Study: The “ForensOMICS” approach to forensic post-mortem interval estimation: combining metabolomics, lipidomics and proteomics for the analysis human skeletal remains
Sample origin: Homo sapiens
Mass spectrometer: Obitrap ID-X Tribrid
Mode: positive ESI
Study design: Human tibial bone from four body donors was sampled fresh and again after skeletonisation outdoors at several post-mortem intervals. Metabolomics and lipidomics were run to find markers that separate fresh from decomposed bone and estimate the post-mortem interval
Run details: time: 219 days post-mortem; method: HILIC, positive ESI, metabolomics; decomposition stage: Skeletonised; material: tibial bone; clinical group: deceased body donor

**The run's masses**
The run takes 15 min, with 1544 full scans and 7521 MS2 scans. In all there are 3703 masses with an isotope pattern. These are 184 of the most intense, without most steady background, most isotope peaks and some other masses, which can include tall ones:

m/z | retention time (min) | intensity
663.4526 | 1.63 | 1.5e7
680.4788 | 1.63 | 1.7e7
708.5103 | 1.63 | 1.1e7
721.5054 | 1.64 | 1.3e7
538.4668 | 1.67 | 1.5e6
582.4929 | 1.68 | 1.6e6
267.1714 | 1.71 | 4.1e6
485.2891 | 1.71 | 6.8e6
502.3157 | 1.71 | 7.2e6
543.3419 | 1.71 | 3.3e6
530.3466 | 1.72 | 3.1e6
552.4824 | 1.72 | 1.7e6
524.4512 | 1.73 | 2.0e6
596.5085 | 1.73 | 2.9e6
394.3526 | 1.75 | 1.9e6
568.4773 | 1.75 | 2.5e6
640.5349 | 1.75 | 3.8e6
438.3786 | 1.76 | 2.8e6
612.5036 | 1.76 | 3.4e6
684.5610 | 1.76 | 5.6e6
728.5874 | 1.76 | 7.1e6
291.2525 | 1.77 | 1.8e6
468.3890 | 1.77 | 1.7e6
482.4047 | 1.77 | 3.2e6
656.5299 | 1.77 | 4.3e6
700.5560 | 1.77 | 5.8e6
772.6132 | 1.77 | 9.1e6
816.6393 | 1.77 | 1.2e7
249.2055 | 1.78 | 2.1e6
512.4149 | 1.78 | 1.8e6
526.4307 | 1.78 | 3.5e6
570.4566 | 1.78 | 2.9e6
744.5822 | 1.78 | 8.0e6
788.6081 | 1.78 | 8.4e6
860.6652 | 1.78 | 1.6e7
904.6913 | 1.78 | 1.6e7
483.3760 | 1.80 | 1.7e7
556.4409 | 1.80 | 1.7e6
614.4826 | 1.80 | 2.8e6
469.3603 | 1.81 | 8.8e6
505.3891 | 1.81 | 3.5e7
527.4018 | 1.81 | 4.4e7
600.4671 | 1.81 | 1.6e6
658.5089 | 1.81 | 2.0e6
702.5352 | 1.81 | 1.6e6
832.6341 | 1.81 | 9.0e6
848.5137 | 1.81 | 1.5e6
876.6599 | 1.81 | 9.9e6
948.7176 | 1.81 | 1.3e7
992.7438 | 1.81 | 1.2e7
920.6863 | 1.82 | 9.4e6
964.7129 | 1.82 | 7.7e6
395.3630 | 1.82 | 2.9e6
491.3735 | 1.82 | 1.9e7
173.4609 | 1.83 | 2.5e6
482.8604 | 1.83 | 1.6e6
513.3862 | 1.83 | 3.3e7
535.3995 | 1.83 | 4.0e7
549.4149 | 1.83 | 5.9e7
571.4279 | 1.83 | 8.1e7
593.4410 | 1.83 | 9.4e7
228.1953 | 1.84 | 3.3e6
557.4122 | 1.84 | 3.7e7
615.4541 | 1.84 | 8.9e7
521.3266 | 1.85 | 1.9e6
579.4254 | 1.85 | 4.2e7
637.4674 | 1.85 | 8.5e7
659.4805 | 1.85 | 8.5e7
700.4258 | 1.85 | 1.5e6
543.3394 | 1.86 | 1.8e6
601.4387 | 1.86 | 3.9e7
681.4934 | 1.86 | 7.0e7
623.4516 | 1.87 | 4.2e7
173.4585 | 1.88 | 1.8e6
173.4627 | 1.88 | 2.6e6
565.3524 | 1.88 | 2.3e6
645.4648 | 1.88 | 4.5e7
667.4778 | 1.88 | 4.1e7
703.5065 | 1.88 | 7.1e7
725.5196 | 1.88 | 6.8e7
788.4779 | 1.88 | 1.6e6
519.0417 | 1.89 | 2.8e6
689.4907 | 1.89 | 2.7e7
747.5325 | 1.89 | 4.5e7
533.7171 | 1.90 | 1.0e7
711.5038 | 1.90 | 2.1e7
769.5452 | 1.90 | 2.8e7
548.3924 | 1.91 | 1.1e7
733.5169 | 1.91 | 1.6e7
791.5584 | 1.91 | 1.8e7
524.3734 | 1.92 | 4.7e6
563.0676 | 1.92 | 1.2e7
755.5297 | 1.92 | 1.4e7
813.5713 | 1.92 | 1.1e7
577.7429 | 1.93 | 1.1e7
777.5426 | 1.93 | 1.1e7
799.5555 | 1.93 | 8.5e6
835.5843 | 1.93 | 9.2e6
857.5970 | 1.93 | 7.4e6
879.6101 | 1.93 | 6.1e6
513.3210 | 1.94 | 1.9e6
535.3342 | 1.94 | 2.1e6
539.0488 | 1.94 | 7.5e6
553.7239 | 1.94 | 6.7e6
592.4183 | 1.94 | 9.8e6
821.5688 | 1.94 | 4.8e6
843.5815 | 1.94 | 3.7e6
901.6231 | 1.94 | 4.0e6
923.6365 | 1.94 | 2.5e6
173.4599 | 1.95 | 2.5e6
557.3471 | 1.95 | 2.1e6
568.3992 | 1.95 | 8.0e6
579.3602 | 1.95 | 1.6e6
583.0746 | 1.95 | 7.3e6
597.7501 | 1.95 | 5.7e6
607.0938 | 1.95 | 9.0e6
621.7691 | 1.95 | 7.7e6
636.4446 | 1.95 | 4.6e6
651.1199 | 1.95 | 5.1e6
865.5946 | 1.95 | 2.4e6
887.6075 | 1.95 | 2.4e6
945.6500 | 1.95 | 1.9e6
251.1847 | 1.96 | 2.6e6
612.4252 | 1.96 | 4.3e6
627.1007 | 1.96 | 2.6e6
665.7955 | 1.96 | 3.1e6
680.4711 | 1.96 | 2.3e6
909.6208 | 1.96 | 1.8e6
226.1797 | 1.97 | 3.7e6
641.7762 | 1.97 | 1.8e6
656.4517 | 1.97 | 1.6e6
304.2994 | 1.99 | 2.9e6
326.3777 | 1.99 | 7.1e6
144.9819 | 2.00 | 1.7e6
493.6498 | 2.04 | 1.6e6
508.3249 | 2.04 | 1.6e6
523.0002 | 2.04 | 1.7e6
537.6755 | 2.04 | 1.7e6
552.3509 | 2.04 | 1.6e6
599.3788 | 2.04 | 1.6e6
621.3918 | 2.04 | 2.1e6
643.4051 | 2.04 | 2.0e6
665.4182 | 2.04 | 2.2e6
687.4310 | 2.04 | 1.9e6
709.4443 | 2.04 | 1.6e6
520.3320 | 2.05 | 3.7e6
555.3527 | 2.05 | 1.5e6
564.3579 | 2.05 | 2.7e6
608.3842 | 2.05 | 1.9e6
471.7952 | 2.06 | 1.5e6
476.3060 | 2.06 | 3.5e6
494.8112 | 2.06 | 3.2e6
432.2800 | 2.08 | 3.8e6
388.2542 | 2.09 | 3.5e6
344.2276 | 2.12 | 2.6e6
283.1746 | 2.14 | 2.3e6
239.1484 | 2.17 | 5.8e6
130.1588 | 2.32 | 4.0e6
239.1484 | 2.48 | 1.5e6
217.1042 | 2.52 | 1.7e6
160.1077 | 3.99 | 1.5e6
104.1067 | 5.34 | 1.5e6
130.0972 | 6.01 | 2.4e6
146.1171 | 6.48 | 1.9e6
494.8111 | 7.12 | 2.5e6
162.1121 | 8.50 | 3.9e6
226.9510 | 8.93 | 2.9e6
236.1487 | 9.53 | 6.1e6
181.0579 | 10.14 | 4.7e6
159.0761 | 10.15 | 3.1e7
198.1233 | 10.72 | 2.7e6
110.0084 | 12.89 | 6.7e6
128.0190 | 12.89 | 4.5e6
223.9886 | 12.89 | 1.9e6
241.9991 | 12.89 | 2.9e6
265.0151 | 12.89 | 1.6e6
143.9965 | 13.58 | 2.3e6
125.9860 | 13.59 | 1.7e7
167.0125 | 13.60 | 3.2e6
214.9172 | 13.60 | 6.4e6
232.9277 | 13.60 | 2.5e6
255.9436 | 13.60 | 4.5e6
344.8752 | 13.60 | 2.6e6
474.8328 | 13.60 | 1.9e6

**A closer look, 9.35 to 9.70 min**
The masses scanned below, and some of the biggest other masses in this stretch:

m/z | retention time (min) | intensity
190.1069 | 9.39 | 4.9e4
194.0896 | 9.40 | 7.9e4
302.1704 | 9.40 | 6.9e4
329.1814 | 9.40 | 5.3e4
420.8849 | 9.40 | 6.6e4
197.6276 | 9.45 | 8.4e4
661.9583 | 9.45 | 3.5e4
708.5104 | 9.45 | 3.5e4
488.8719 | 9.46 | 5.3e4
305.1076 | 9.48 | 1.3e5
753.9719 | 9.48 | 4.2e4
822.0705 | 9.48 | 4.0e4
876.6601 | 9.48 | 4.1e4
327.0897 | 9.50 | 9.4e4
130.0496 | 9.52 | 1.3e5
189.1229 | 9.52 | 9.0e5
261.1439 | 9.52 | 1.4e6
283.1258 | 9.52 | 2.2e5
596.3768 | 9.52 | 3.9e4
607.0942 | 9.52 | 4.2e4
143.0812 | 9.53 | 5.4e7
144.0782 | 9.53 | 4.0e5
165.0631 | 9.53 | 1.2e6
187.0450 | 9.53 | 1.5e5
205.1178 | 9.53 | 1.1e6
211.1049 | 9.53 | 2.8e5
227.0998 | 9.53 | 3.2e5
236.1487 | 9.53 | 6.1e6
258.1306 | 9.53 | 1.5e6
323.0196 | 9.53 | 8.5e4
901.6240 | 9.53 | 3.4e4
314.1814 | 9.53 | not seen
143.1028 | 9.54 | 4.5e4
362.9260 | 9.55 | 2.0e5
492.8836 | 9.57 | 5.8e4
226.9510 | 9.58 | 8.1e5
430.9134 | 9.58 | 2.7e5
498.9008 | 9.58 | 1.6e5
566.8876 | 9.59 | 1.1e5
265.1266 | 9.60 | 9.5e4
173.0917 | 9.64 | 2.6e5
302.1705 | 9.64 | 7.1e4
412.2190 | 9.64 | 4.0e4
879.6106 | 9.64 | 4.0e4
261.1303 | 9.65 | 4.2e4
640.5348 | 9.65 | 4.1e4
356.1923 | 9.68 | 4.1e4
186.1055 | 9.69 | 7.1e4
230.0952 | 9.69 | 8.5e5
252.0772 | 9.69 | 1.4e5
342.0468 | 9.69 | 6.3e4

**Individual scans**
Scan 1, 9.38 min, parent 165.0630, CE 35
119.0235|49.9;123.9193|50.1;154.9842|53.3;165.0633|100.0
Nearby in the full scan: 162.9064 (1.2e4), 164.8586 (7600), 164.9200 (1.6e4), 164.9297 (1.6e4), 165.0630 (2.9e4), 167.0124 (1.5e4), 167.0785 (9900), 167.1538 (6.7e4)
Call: Best ion formula, uncertain: C6H10N2NaO2+. This scan alone may not settle the call. The spectrum may be mixed.

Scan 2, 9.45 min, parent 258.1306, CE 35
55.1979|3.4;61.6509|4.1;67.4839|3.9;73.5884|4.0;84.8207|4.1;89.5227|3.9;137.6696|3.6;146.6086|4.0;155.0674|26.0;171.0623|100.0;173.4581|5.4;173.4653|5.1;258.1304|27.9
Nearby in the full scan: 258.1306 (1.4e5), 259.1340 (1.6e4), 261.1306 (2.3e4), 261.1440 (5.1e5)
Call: Best ion formula, uncertain: C10H21NNaO5+.
Peak assignments: 258.1304 C10H21NNaO5+ (precursor); 171.0623 C6H12NaO4+ loss of C4H9NO; 155.0674 C6H12NaO3+

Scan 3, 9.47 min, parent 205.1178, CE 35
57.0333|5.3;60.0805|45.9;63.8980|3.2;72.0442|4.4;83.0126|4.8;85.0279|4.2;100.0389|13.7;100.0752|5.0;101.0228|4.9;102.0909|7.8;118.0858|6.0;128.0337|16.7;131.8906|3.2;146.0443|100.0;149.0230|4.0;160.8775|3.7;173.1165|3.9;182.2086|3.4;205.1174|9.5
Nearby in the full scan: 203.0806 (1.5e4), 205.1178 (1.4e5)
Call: Ion formula C8H17N2O4+; adduct and structure open.
Peak assignments: 205.1174 C8H17N2O4+ (precursor); 146.0443 C5H8NO4+ loss of C3H9N; 128.0337 C5H6NO3+; 118.0858 C5H12NO2+ loss of C3H5NO2; 102.0909 C5H12NO+; 101.0228 C4H5O3+; 100.0752 C5H10NO+; 100.0389 C4H6NO2+; 85.0279 C4H5O2+; 83.0126 C4H3O2+; 72.0442 C3H6NO+; 60.0805 C3H10N+; 57.0333 C3H5O+

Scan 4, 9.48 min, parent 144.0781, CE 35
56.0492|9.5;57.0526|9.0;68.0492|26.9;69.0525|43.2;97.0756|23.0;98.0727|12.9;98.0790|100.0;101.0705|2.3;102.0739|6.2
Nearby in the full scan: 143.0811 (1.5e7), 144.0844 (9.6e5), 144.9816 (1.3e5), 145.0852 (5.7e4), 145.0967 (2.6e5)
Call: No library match. Formula: undetermined. The spectrum may be mixed.

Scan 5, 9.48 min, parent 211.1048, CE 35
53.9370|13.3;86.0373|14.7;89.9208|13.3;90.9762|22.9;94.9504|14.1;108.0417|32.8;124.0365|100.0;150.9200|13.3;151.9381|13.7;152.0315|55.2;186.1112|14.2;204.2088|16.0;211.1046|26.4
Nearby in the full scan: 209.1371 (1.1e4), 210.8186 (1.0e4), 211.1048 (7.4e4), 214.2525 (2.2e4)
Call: Ion formula C8H16N2NaO3+; adduct and structure open. This ion alone may not settle the call.
Peak assignments: 211.1046 C8H16N2NaO3+ (precursor); 152.0315 C5H7NNaO3+ loss of C3H9N; 124.0365 C4H7NNaO2+ loss of C4H9NO; 108.0417 C4H7NNaO+

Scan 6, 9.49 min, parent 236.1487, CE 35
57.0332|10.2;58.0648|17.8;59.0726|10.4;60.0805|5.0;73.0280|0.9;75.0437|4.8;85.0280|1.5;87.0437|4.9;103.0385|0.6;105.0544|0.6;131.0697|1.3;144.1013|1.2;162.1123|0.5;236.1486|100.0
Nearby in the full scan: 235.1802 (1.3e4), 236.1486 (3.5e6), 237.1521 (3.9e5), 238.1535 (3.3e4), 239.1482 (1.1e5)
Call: Ion formula C10H22NO5+; adduct and structure open. Class: Carboxylic acids and derivatives.
Peak assignments: 236.1486 C10H22NO5+ (precursor); 144.1013 C7H14NO2+ loss of C3H8O3; 131.0697 C6H11O3+; 87.0437 C4H7O2+; 85.0280 C4H5O2+; 75.0437 C3H7O2+; 73.0280 C3H5O2+; 60.0805 C3H10N+; 58.0648 C3H8N+; 57.0332 C3H5O+

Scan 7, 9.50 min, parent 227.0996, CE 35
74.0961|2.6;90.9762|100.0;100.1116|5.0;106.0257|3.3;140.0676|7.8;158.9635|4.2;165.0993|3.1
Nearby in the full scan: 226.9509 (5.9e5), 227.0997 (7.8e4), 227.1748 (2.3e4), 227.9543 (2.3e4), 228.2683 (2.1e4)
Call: Ion formula C8H16N2NaO4+; adduct and structure open. This ion alone may not settle the call. Much of the strong signal is not assigned to this ion. The spectrum may be mixed.

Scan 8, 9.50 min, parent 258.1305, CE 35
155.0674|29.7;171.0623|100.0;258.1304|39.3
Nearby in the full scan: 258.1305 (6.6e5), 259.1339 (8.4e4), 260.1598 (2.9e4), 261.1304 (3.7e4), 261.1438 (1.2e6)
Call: Ion formula C10H21NNaO5+; adduct and structure open. This scan alone may not settle the call.
Peak assignments: 258.1304 C10H21NNaO5+ (precursor); 171.0623 C6H12NaO4+ loss of C4H9NO; 155.0674 C6H12NaO3+

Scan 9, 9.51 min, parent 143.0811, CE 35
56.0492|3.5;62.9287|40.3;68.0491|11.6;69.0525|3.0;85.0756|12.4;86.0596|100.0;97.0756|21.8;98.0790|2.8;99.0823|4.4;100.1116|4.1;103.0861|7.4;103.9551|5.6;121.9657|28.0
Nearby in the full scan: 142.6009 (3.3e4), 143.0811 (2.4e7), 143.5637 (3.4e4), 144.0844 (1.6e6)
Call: Appears at about the same time as scan 1, and together they fit one molecule, C6H10N2O2, as [M+Na]+ there and [M+H]+ here. That would make the ion C6H11N2O2+.
Peak assignments: 97.0756 C5H9N2+ loss of CH2O2; 86.0596 C4H8NO+ loss of C2H3NO; 85.0756 C4H9N2+ loss of C2H2O2; 68.0491 C4H6N+ loss of C2H5NO2

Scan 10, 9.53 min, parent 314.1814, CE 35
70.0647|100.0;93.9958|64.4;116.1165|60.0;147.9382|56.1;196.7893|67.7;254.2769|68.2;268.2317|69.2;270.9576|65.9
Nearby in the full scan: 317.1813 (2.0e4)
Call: Ion formula C13H24N5O4+; adduct and structure open. This scan alone may not settle the call. Much of the strong signal is not assigned to this ion.

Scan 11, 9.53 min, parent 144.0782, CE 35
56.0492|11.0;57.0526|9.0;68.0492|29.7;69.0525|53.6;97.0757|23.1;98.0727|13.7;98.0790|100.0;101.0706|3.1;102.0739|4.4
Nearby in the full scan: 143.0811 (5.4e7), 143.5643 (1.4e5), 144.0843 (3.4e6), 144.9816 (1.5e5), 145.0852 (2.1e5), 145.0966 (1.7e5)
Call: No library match. Formula: undetermined. The spectrum may be mixed.

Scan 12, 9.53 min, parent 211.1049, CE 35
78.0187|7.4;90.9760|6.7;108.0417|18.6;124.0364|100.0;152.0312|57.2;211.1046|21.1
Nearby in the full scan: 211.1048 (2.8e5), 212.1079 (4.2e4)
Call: Likely formula C8H16N2O3 ([M+Na]+, ion C8H16N2NaO3+).
Chance of each structure for C8H16N2O3 [M+Na]+: DIBOA tetrahexose, C[N+](C)(C)C(CCC(N)=O)C(=O)[O-], p=0.25; something else, p=0.75
Peak assignments: 211.1046 C8H16N2NaO3+ (precursor); 152.0312 C5H7NNaO3+ loss of C3H9N; 124.0364 C4H7NNaO2+ loss of C4H9NO; 108.0417 C4H7NNaO+; 78.0187 CH4NO3+

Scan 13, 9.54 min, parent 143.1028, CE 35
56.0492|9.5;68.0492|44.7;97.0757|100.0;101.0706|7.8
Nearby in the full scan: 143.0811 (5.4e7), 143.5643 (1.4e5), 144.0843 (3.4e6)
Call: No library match. Formula: undetermined. The spectrum may be mixed.

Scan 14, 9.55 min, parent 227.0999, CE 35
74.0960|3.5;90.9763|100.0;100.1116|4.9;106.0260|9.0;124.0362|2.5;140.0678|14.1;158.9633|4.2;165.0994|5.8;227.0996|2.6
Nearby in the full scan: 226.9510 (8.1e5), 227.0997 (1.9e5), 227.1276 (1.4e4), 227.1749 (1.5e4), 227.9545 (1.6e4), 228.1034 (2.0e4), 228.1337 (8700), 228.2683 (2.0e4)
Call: Ion formula C8H16N2NaO4+; adduct and structure open. This ion alone may not settle the call. Much of the strong signal is not assigned to this ion. The spectrum may be mixed.

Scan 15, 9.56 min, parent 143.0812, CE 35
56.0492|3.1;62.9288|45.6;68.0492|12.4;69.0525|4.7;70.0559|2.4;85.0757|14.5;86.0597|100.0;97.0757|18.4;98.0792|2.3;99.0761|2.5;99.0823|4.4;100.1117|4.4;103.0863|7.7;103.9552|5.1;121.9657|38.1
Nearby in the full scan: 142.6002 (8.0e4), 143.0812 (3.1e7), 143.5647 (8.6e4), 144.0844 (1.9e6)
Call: Appears at about the same time as scan 1, and together they fit one molecule, C6H10N2O2, as [M+Na]+ there and [M+H]+ here. The ion is then C6H11N2O2+.
Peak assignments: 97.0757 C5H9N2+ loss of CH2O2; 86.0597 C4H8NO+ loss of C2H3NO; 85.0757 C4H9N2+ loss of C2H2O2; 68.0492 C4H6N+ loss of C2H5NO2

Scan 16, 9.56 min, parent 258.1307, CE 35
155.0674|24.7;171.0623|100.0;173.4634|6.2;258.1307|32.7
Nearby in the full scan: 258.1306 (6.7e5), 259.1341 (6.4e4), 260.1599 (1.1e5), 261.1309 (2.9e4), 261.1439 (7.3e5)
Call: Best ion formula, uncertain: C10H21NNaO5+.
Peak assignments: 258.1307 C10H21NNaO5+ (precursor); 171.0623 C6H12NaO4+ loss of C4H9NO; 155.0674 C6H12NaO3+

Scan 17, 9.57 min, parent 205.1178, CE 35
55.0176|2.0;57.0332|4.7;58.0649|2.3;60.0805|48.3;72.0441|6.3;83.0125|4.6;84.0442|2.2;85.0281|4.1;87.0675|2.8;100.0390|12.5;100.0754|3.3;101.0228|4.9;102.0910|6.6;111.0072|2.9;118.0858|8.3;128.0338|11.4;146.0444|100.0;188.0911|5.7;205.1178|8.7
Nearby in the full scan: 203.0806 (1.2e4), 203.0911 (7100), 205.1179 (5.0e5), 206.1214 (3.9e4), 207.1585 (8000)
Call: Ion formula C8H17N2O4+; adduct and structure open.
Peak assignments: 205.1178 C8H17N2O4+ (precursor); 188.0911 C8H14NO4+ loss of NH3; 146.0444 C5H8NO4+ loss of C3H9N; 128.0338 C5H6NO3+; 118.0858 C5H12NO2+ loss of C3H5NO2; 102.0910 C5H12NO+; 101.0228 C4H5O3+; 100.0390 C4H6NO2+; 85.0281 C4H5O2+; 83.0125 C4H3O2+; 72.0441 C3H6NO+; 60.0805 C3H10N+; 57.0332 C3H5O+

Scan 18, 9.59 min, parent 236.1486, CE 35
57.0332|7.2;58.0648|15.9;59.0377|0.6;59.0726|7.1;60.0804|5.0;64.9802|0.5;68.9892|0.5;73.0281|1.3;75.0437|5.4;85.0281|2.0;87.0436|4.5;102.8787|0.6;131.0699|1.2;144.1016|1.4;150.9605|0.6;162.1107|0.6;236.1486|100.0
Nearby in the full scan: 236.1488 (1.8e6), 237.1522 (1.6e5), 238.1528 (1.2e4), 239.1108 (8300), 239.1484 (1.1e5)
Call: Ion formula C10H22NO5+; adduct and structure open.
Peak assignments: 236.1486 C10H22NO5+ (precursor); 144.1016 C7H14NO2+ loss of C3H8O3; 131.0699 C6H11O3+; 87.0436 C4H7O2+; 85.0281 C4H5O2+; 75.0437 C3H7O2+; 73.0281 C3H5O2+; 60.0804 C3H10N+; 58.0648 C3H8N+; 57.0332 C3H5O+

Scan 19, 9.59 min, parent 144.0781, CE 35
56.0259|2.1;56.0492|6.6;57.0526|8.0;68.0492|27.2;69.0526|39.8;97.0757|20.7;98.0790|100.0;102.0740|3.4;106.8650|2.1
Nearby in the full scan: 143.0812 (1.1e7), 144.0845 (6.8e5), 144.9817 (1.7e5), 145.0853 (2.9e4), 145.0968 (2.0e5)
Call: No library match. Formula: undetermined. The spectrum may be mixed.

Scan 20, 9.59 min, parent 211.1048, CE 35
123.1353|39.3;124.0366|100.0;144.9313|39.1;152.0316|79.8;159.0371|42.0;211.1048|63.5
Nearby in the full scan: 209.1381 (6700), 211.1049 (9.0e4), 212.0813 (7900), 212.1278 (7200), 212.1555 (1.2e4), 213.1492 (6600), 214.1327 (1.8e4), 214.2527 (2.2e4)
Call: Likely formula C8H16N2O3 ([M+Na]+, ion C8H16N2NaO3+).
Peak assignments: 211.1048 C8H16N2NaO3+ (precursor); 152.0316 C5H7NNaO3+ loss of C3H9N; 124.0366 C4H7NNaO2+ loss of C4H9NO

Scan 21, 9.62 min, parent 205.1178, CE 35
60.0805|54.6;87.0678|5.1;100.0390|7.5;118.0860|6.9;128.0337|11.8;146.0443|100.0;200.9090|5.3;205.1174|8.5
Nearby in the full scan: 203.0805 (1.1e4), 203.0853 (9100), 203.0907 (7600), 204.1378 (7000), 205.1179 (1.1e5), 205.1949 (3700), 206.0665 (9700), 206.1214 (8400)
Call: Ion formula C8H17N2O4+; adduct and structure open.
Peak assignments: 205.1174 C8H17N2O4+ (precursor); 146.0443 C5H8NO4+ loss of C3H9N; 128.0337 C5H6NO3+; 118.0860 C5H12NO2+ loss of C3H5NO2; 100.0390 C4H6NO2+; 60.0805 C3H10N+

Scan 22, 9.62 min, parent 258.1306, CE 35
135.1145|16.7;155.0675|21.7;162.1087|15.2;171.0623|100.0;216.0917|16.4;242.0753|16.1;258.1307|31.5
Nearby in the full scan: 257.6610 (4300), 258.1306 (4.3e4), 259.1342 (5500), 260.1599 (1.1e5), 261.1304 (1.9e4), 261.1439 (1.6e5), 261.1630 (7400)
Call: Best ion formula, uncertain: C10H21NNaO5+.
Peak assignments: 258.1307 C10H21NNaO5+ (precursor); 171.0623 C6H12NaO4+ loss of C4H9NO; 155.0675 C6H12NaO3+

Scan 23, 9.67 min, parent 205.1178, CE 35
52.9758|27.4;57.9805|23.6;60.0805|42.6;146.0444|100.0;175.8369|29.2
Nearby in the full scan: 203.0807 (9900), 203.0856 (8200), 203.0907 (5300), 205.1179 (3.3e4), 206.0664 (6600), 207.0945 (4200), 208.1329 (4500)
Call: Likely formula C8H16N2O4 ([M+H]+, ion C8H17N2O4+).
Peak assignments: 146.0444 C5H8NO4+ loss of C3H9N; 60.0805 C3H10N+

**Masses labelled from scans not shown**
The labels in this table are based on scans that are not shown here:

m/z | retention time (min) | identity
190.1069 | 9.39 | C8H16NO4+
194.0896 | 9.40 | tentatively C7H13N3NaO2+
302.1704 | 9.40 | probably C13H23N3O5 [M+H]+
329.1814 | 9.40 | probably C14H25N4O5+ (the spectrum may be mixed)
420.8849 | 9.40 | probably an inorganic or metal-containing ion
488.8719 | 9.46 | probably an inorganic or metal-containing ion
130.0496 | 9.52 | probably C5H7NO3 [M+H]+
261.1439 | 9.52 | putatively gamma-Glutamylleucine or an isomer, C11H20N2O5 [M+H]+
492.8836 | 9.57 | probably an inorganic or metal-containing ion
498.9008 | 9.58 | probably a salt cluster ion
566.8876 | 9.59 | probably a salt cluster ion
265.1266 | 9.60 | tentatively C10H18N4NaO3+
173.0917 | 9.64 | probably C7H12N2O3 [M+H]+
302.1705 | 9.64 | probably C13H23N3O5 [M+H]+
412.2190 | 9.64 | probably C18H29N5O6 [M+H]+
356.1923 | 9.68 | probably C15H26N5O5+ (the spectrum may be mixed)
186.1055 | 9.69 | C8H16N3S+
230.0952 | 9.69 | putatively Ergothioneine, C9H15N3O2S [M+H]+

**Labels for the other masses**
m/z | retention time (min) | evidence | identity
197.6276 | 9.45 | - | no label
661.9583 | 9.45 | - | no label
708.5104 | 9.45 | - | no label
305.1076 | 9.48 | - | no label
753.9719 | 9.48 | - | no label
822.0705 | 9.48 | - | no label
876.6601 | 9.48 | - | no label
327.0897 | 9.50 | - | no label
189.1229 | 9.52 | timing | probably [M+H]+ of the molecule that gives 211.1049 (C8H16N2O3)
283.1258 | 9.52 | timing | probably [M+Na]+ of the molecule that gives 261.1439 (putatively gamma-Glutamylleucine or an isomer)
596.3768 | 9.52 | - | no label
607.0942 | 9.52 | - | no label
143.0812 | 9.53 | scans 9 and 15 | C6H11N2O2+, which with 165.0631 and 187.0450 fits [M+H]+ of C6H10N2O2
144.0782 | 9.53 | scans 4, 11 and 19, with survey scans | probably an isotope peak of 143.0812
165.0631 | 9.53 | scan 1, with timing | probably [M+Na]+ of the molecule that gives 143.0812 (C6H10N2O2)
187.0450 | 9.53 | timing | probably [M+2Na-H]+ of the molecule that gives 143.0812 (C6H10N2O2)
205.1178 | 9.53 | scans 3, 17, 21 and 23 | probably C8H16N2O4 [M+H]+
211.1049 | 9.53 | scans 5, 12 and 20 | probably C8H16N2O3 [M+Na]+
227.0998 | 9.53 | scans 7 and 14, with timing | probably [M+Na]+ of the molecule that gives 205.1178 (C8H16N2O4)
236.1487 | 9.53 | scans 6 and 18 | C10H22NO5+
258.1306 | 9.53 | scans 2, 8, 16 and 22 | tentatively C10H21NNaO5+
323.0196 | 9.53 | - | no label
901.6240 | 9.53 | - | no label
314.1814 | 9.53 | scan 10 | probably C13H24N5O4+ (the spectrum may be mixed) (not in the survey scan, so doubtful)
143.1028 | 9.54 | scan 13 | no label
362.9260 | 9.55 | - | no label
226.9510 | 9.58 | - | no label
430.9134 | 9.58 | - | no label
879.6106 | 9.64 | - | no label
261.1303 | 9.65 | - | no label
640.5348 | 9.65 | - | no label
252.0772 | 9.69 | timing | probably [M+Na]+ of the molecule that gives 230.0952 (putatively Ergothioneine)
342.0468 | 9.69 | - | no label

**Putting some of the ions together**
- At 9.52 min, 2 masses probably come from one molecule, putatively gamma-Glutamylleucine or an isomer (C11H20N2O5): 261.1439 [M+H]+ and 283.1258 [M+Na]+.
- At 9.53 min, 2 masses probably come from one molecule, C8H16N2O4: 205.1178 [M+H]+ and 227.0998 [M+Na]+.
- At 9.53 min, 2 masses probably come from one molecule, C8H16N2O3: 211.1049 [M+Na]+ and 189.1229 [M+H]+.
- At 9.53 min, 3 masses probably come from one molecule, C6H10N2O2: 143.0812 [M+H]+, 165.0631 [M+Na]+ and 187.0450 [M+2Na-H]+.
- At 9.69 min, 2 masses probably come from one molecule, putatively Ergothioneine (C9H15N3O2S): 230.0952 [M+H]+ and 252.0772 [M+Na]+.